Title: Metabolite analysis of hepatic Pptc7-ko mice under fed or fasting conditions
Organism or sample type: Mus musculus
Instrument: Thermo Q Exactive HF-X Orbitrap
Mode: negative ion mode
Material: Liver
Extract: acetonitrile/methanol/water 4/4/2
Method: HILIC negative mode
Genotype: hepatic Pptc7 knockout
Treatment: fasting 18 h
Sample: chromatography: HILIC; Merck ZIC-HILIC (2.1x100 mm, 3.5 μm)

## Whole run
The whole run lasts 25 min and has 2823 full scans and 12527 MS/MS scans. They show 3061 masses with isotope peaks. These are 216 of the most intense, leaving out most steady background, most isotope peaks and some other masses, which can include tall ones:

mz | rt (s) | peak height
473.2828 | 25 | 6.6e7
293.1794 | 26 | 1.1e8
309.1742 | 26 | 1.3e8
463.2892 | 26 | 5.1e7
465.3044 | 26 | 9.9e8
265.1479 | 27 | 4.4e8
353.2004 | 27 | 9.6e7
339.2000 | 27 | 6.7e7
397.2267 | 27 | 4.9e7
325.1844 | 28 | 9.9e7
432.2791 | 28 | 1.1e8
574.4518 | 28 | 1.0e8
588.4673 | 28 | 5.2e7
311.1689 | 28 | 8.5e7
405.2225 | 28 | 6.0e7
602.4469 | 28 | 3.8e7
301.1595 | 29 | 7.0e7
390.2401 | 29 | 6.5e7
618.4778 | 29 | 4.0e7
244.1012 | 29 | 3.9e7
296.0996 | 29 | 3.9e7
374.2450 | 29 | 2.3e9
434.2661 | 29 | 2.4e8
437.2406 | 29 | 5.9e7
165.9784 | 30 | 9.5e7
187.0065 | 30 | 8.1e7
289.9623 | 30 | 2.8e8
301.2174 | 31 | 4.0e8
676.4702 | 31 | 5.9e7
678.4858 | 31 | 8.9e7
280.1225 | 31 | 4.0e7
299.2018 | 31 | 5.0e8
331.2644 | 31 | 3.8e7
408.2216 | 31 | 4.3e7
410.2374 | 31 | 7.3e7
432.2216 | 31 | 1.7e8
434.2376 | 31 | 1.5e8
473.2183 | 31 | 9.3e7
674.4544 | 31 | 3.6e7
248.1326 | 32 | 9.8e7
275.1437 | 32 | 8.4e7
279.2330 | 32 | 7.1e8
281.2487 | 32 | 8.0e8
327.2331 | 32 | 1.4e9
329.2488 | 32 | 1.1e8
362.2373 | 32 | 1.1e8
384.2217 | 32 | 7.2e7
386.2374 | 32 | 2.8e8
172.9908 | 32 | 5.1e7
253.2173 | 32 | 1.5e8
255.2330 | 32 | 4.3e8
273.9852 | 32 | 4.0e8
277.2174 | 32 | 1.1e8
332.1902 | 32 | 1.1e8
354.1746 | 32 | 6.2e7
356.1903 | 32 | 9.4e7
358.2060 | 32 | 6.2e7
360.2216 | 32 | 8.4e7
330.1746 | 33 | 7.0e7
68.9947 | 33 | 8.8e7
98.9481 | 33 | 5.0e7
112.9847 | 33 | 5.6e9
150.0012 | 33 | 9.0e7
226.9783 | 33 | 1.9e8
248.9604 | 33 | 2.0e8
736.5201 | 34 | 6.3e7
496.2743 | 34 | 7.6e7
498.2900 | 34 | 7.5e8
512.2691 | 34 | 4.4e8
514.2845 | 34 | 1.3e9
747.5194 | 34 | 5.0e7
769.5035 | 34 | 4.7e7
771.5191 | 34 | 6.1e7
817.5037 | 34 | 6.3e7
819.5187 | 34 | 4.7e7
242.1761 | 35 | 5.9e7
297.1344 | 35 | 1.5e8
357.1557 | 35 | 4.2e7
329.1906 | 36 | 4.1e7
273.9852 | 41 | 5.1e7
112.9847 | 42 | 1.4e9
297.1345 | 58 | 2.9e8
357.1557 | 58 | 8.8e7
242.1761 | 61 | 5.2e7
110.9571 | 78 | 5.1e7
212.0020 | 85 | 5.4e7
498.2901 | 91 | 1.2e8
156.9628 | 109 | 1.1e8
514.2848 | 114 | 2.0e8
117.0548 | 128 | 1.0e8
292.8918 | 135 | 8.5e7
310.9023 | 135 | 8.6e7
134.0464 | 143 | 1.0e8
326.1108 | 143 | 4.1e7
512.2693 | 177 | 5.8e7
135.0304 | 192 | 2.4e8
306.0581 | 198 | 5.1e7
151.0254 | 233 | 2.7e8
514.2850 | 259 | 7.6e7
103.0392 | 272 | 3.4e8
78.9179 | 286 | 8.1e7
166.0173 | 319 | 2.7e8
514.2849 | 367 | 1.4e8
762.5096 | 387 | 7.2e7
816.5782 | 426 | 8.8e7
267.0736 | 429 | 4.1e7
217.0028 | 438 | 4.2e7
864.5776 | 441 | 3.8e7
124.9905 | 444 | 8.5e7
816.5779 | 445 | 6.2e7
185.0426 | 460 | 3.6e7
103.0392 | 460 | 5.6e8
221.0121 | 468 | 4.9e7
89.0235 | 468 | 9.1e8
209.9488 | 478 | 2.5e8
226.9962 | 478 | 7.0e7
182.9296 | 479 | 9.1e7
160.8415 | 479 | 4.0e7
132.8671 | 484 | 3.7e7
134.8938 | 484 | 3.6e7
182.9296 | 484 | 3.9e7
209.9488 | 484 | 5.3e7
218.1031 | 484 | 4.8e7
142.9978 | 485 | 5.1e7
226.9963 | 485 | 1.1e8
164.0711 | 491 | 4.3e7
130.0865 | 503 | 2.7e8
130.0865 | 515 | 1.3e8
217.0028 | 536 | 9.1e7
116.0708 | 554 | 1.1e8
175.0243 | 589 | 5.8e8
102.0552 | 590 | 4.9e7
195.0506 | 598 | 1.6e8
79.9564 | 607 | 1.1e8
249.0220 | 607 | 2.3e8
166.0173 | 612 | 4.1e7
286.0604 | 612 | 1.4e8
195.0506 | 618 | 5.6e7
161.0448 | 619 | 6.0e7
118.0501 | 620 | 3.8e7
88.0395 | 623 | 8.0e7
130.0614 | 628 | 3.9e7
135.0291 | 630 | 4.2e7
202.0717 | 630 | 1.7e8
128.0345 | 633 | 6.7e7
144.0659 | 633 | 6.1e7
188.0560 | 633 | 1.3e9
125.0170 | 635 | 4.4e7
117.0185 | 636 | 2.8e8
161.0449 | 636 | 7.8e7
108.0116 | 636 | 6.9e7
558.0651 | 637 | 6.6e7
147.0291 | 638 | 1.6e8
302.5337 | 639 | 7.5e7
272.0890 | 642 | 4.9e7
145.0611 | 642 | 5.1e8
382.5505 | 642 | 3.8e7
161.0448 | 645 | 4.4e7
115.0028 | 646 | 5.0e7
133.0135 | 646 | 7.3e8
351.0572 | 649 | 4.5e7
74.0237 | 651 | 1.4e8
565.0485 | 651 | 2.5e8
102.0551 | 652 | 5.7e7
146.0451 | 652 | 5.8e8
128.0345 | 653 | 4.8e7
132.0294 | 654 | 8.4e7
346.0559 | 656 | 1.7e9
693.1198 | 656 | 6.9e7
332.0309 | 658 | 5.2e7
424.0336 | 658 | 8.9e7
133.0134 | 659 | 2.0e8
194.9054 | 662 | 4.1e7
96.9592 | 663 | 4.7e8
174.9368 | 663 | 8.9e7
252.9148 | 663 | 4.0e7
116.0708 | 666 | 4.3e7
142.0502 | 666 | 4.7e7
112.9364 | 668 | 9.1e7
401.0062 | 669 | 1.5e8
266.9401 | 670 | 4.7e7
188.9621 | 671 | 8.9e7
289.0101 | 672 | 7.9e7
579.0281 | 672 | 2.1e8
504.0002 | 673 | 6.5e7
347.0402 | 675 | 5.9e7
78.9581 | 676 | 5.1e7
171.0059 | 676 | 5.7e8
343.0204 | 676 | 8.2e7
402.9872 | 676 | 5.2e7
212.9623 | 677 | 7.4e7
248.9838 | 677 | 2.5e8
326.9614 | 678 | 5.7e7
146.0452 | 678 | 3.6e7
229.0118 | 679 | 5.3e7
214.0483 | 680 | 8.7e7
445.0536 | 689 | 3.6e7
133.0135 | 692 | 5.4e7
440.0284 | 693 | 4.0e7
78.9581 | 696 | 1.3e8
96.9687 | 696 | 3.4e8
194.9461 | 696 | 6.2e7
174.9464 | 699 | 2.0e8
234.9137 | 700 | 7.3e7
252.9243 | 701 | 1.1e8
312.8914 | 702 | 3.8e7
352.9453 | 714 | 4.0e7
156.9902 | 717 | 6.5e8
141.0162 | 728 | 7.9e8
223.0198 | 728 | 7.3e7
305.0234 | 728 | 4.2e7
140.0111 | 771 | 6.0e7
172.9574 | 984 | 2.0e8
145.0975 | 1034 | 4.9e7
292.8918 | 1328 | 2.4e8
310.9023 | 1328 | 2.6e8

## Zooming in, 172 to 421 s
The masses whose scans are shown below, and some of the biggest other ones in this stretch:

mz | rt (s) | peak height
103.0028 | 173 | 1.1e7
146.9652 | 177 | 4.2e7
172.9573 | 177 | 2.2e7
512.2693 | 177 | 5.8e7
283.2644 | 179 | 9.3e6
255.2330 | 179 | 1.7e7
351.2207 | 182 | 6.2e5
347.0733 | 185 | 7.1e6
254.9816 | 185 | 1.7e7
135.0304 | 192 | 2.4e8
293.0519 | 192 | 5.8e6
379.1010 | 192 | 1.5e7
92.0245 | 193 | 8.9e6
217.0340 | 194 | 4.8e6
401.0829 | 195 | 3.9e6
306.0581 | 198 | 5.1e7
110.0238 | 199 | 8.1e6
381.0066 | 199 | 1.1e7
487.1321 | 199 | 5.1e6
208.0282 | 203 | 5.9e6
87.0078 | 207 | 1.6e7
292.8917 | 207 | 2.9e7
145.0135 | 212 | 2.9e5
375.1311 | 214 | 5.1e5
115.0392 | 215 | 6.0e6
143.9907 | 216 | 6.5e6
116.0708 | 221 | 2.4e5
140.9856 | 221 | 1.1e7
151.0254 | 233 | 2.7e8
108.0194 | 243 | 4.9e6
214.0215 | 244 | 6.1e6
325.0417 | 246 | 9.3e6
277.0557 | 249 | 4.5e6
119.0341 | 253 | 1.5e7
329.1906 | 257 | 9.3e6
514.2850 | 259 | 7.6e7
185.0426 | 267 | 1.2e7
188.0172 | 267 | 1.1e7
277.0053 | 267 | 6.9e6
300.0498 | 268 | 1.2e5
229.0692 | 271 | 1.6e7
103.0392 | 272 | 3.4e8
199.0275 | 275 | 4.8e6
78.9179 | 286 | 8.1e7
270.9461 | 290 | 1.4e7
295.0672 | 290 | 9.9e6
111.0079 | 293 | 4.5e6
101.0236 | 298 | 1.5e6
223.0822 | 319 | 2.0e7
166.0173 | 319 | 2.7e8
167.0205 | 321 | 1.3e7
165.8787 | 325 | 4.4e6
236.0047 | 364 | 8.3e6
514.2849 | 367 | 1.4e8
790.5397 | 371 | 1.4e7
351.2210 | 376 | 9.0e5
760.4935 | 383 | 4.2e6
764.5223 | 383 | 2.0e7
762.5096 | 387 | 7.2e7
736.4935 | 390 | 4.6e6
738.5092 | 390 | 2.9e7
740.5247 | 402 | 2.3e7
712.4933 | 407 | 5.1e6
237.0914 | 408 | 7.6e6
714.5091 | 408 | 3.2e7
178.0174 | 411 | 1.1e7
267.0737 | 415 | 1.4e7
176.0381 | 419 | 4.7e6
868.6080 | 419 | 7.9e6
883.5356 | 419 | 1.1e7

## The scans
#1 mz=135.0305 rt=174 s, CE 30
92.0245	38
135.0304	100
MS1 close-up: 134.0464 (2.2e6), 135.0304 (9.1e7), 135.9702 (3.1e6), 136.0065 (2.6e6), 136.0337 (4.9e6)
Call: Composition C5H3N4O-; not identified further. Confidence 0.97. Class: Imidazopyrimidines. This scan alone may not settle the call.
Peak assignments: m/z 92.0245 C4H2N3-; m/z 135.0304 C5H3N4O- (precursor)

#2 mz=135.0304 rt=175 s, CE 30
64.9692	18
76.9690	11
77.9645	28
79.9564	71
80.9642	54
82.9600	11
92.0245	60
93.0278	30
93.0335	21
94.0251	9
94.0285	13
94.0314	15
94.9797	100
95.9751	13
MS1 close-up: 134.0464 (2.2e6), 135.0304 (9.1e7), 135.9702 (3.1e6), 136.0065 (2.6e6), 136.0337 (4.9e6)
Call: Composition C5H3N4O-; not identified further. Much of the strong signal is not assigned to this ion.

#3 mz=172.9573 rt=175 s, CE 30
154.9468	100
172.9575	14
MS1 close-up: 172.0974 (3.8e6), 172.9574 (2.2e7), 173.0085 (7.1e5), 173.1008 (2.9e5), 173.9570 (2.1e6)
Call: Reads as inorganic or metal-containing ion. This scan alone may not settle the call. Confidence 0.78.

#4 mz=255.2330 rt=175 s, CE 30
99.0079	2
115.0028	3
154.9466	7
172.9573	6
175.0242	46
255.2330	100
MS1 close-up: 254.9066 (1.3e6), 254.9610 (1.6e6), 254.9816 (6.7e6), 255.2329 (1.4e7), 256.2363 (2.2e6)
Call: Best ion formula, uncertain: C16H31O2-. This scan alone may not settle the call.

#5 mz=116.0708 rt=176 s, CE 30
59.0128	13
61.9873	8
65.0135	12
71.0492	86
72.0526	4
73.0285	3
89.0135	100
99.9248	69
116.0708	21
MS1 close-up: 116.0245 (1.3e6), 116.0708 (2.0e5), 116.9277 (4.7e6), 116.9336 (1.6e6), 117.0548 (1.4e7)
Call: Composition C5H10NO2-; not identified further. The spectrum may be mixed.

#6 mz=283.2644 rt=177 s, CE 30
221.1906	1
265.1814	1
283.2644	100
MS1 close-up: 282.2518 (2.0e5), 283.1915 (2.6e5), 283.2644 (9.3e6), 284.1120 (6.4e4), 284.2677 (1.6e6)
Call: Composition C18H35O2-; not identified further.

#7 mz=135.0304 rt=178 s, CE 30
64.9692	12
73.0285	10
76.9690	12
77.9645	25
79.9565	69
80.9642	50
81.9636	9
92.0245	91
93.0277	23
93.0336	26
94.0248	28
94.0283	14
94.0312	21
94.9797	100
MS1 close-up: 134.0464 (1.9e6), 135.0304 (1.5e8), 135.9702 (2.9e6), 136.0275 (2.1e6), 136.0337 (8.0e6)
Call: Composition C5H3N4O-; not identified further. Much of the strong signal is not assigned to this ion.

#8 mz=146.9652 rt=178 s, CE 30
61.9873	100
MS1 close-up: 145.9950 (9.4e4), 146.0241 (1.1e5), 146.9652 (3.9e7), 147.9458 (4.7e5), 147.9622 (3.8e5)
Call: Reads as inorganic or metal-containing ion. Confidence 0.65.

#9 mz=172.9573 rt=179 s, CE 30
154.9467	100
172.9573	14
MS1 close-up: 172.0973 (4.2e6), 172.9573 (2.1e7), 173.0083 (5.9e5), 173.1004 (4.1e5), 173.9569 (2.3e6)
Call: Reads as inorganic or metal-containing ion. This scan alone may not settle the call. Confidence 0.78.

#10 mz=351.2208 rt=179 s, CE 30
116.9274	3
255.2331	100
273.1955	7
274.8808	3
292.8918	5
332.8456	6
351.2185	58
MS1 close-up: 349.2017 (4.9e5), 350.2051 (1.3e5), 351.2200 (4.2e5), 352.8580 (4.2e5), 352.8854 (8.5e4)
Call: Formula candidates: C17H35O5S- 0.54. Top candidate: [M-H]- of C17H36O5S. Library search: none.

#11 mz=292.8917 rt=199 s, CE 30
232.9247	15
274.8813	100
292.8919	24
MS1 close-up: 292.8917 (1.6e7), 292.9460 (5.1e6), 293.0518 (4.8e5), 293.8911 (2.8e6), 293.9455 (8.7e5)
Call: Best ion formula, uncertain: C5H3Cl2O8S-. Confidence 0.69.
Peak assignments: m/z 232.9247 C4H3Cl2O7-; m/z 274.8813 C5HCl2O7S-; m/z 292.8919 C5H3Cl2O8S- (precursor)

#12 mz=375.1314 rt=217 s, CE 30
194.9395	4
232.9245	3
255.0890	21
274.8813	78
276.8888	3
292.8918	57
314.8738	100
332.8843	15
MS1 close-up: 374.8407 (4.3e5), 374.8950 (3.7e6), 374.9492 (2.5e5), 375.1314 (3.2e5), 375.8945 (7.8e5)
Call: Composition C17H19N4O6-; not identified further. Much of the strong signal is not assigned to this ion. The spectrum may be mixed.

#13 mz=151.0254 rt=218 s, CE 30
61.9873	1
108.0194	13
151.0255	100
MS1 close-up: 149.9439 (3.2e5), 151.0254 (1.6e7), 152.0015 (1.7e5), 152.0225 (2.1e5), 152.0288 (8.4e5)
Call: Likely formula C5H4N4O2 ([M-H]-, ion C5H3N4O2-). Confidence 0.91.
Structure candidates for C5H4N4O2 [M-H]-, most likely first: Oxypurinol, O=c1nc2[nH][nH]cc-2c(=O)[nH]1: 17%; none of these: 83%
Peak assignments: m/z 108.0194 C4H2N3O-; m/z 151.0255 C5H3N4O2- (precursor)

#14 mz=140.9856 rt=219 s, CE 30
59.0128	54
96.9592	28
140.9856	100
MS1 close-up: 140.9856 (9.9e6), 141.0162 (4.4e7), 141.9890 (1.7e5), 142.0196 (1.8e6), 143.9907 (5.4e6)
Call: Best ion formula, uncertain: C2H5O5S-. Confidence 0.86. The spectrum may be mixed.
Peak assignments: m/z 59.0128 C2H3O2-; m/z 96.9592 HO4S-; m/z 140.9856 C2H5O5S- (precursor)

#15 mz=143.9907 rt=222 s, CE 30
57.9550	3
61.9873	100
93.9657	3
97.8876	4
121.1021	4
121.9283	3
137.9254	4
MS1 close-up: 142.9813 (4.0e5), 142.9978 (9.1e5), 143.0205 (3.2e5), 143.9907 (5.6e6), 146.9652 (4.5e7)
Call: Reads as inorganic or metal-containing ion. Confidence 0.65.

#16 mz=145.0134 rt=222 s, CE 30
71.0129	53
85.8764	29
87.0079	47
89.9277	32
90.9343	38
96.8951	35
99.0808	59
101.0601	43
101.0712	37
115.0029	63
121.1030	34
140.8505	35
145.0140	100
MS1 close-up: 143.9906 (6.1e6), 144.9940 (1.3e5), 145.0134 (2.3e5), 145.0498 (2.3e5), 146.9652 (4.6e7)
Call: Best ion formula, uncertain: C5H5O5-. This scan alone may not settle the call. The spectrum may be mixed.

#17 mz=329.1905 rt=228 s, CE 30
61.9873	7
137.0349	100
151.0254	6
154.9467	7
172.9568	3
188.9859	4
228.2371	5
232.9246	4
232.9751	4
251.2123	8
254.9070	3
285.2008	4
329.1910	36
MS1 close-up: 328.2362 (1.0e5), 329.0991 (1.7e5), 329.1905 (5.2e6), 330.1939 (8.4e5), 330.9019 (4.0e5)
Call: Formula candidates: C16H29N2O3S- 0.50. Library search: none.

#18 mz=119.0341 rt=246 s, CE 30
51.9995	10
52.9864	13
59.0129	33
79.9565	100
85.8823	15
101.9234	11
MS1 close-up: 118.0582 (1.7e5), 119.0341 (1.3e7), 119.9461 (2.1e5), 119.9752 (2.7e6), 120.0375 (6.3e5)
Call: Precursor loses C2H4O2 to 59.0129. Formula: undetermined. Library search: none.

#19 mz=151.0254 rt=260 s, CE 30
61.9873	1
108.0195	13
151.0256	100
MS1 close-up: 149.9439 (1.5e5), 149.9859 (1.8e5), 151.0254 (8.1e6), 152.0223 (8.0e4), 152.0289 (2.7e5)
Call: Likely formula C5H4N4O2 ([M-H]-, ion C5H3N4O2-). Confidence 0.91.
Structure candidates for C5H4N4O2 [M-H]-, most likely first: Oxypurinol, O=c1nc2[nH][nH]cc-2c(=O)[nH]1: 16%; none of these: 84%
Peak assignments: m/z 108.0195 C4H2N3O-; m/z 151.0256 C5H3N4O2- (precursor)

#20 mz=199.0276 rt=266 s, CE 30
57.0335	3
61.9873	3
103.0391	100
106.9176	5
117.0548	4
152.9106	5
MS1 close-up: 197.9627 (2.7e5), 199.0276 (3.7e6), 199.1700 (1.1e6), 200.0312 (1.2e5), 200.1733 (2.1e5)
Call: Formula candidates: C5H11O6S- 0.70; C7H8N2O3P- 0.12. Top candidate: [M-H]- of C5H12O6S. Under C5H11O6S-: assigned product ions: 117.0548 C5H9O3-, 103.0391 C4H7O3-. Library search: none.

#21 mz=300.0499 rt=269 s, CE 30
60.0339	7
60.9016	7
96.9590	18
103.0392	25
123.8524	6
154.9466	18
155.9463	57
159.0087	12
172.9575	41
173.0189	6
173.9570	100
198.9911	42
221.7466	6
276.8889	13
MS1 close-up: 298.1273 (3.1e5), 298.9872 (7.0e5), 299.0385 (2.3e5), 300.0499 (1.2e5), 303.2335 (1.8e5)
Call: Reads as inorganic or metal-containing ion. Confidence 0.80.

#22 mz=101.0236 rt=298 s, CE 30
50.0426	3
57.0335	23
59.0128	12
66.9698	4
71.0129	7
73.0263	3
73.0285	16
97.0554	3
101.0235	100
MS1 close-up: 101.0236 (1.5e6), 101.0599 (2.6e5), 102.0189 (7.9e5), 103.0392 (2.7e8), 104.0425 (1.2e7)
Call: Precursor loses CO to 73.0285, CH2O to 71.0129, C2H2O to 59.0128, CO2 to 57.0335. Formula: undetermined. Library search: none.

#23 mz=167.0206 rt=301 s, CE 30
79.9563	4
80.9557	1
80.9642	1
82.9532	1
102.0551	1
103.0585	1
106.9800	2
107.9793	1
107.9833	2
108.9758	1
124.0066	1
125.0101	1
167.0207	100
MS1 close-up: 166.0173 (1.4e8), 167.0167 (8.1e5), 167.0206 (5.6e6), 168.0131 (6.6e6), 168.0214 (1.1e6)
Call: Reads as inorganic or metal-containing ion. Confidence 0.80.

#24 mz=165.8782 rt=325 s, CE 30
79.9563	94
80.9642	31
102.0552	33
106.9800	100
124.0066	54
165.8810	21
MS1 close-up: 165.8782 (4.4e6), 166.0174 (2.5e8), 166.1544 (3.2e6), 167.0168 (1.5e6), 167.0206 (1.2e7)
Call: Reads as inorganic or metal-containing ion. Confidence 0.65. The spectrum may be mixed.

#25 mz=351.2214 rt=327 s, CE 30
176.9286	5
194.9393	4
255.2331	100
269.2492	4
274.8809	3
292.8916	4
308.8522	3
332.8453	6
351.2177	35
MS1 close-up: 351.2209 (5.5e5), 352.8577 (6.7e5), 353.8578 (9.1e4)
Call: Formula candidates: C17H35O5S- 0.17. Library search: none.

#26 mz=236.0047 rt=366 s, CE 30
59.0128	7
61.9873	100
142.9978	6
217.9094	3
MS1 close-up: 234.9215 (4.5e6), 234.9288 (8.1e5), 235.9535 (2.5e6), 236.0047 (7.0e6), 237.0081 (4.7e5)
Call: Formula candidates: C6H6NO9- 0.88; C7H10NO4S2- 0.12. Under C6H6NO9-: peaks explained: 142.9978 C5H3O5-, 59.0128 C2H3O2-. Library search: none.

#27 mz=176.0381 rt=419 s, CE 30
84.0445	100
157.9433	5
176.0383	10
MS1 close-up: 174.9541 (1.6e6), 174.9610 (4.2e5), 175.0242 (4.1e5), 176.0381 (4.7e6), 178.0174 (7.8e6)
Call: Formula candidates: C6H10NO3S- 0.87. Top candidate: [M-H]- of C6H11NO3S. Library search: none.

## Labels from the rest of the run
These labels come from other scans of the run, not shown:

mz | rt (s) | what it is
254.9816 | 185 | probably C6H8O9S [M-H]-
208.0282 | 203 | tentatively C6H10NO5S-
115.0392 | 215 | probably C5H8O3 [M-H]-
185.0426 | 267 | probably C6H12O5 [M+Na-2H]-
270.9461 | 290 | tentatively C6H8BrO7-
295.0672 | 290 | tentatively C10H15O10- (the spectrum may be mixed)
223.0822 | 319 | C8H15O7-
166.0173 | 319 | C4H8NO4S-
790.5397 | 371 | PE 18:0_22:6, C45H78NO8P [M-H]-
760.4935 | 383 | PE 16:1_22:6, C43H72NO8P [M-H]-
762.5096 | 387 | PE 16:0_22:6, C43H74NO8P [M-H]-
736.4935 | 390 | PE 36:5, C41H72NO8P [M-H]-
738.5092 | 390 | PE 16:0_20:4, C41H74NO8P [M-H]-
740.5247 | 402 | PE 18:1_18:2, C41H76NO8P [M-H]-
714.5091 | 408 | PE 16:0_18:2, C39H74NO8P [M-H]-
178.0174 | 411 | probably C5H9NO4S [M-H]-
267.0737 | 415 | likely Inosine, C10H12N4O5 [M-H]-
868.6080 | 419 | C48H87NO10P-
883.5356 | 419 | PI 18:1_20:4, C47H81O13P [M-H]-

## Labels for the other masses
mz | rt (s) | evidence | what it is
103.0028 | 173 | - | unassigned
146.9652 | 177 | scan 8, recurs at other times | probably an inorganic or metal-containing ion (perhaps background, or a peak's tail)
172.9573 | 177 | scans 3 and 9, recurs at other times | probably an inorganic or metal-containing ion (perhaps background, or a peak's tail)
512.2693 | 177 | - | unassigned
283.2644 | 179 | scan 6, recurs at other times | probably C18H35O2- (perhaps background, or a peak's tail)
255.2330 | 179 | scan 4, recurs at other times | tentatively C16H31O2- (perhaps background, or a peak's tail)
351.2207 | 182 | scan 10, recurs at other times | unassigned (perhaps background, or a peak's tail)
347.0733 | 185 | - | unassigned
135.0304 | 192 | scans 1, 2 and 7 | probably C5H3N4O-
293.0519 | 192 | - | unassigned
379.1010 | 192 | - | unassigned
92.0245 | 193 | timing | probably an in-source fragment of the molecule that gives 135.0304 (C5H3N4O-)
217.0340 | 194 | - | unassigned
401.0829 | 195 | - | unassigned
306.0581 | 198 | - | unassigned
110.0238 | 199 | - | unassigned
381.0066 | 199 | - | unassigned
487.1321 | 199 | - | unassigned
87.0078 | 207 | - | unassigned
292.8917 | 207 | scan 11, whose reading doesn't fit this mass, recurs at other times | unassigned (perhaps background, or a peak's tail)
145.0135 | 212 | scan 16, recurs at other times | tentatively C5H5O5- (the spectrum may be mixed) (perhaps background, or a peak's tail)
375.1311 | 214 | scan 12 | probably C17H19N4O6- (the spectrum may be mixed)
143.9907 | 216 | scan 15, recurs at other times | probably an inorganic or metal-containing ion (perhaps background, or a peak's tail)
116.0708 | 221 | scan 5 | probably C5H10NO2- (the spectrum may be mixed)
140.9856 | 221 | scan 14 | tentatively C2H5O5S- (the spectrum may be mixed)
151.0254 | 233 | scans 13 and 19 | probably C5H4N4O2 [M-H]-
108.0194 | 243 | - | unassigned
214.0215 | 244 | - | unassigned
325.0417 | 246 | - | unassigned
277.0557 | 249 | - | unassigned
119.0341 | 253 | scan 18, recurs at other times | unassigned (perhaps background, or a peak's tail)
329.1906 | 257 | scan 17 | unassigned
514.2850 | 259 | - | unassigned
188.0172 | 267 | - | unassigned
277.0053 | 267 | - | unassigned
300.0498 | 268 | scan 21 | probably an inorganic or metal-containing ion
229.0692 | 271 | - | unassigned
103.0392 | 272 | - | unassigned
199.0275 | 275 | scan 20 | unassigned
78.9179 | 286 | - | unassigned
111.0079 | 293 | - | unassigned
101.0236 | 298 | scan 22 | unassigned
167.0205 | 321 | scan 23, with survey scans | probably an isotope peak of 166.0173
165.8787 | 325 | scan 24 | probably an inorganic or metal-containing ion
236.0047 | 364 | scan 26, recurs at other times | unassigned (perhaps background, or a peak's tail)
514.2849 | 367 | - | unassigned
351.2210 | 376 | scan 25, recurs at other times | unassigned (perhaps background, or a peak's tail)
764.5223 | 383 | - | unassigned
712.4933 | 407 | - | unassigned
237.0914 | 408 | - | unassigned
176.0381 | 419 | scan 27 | unassigned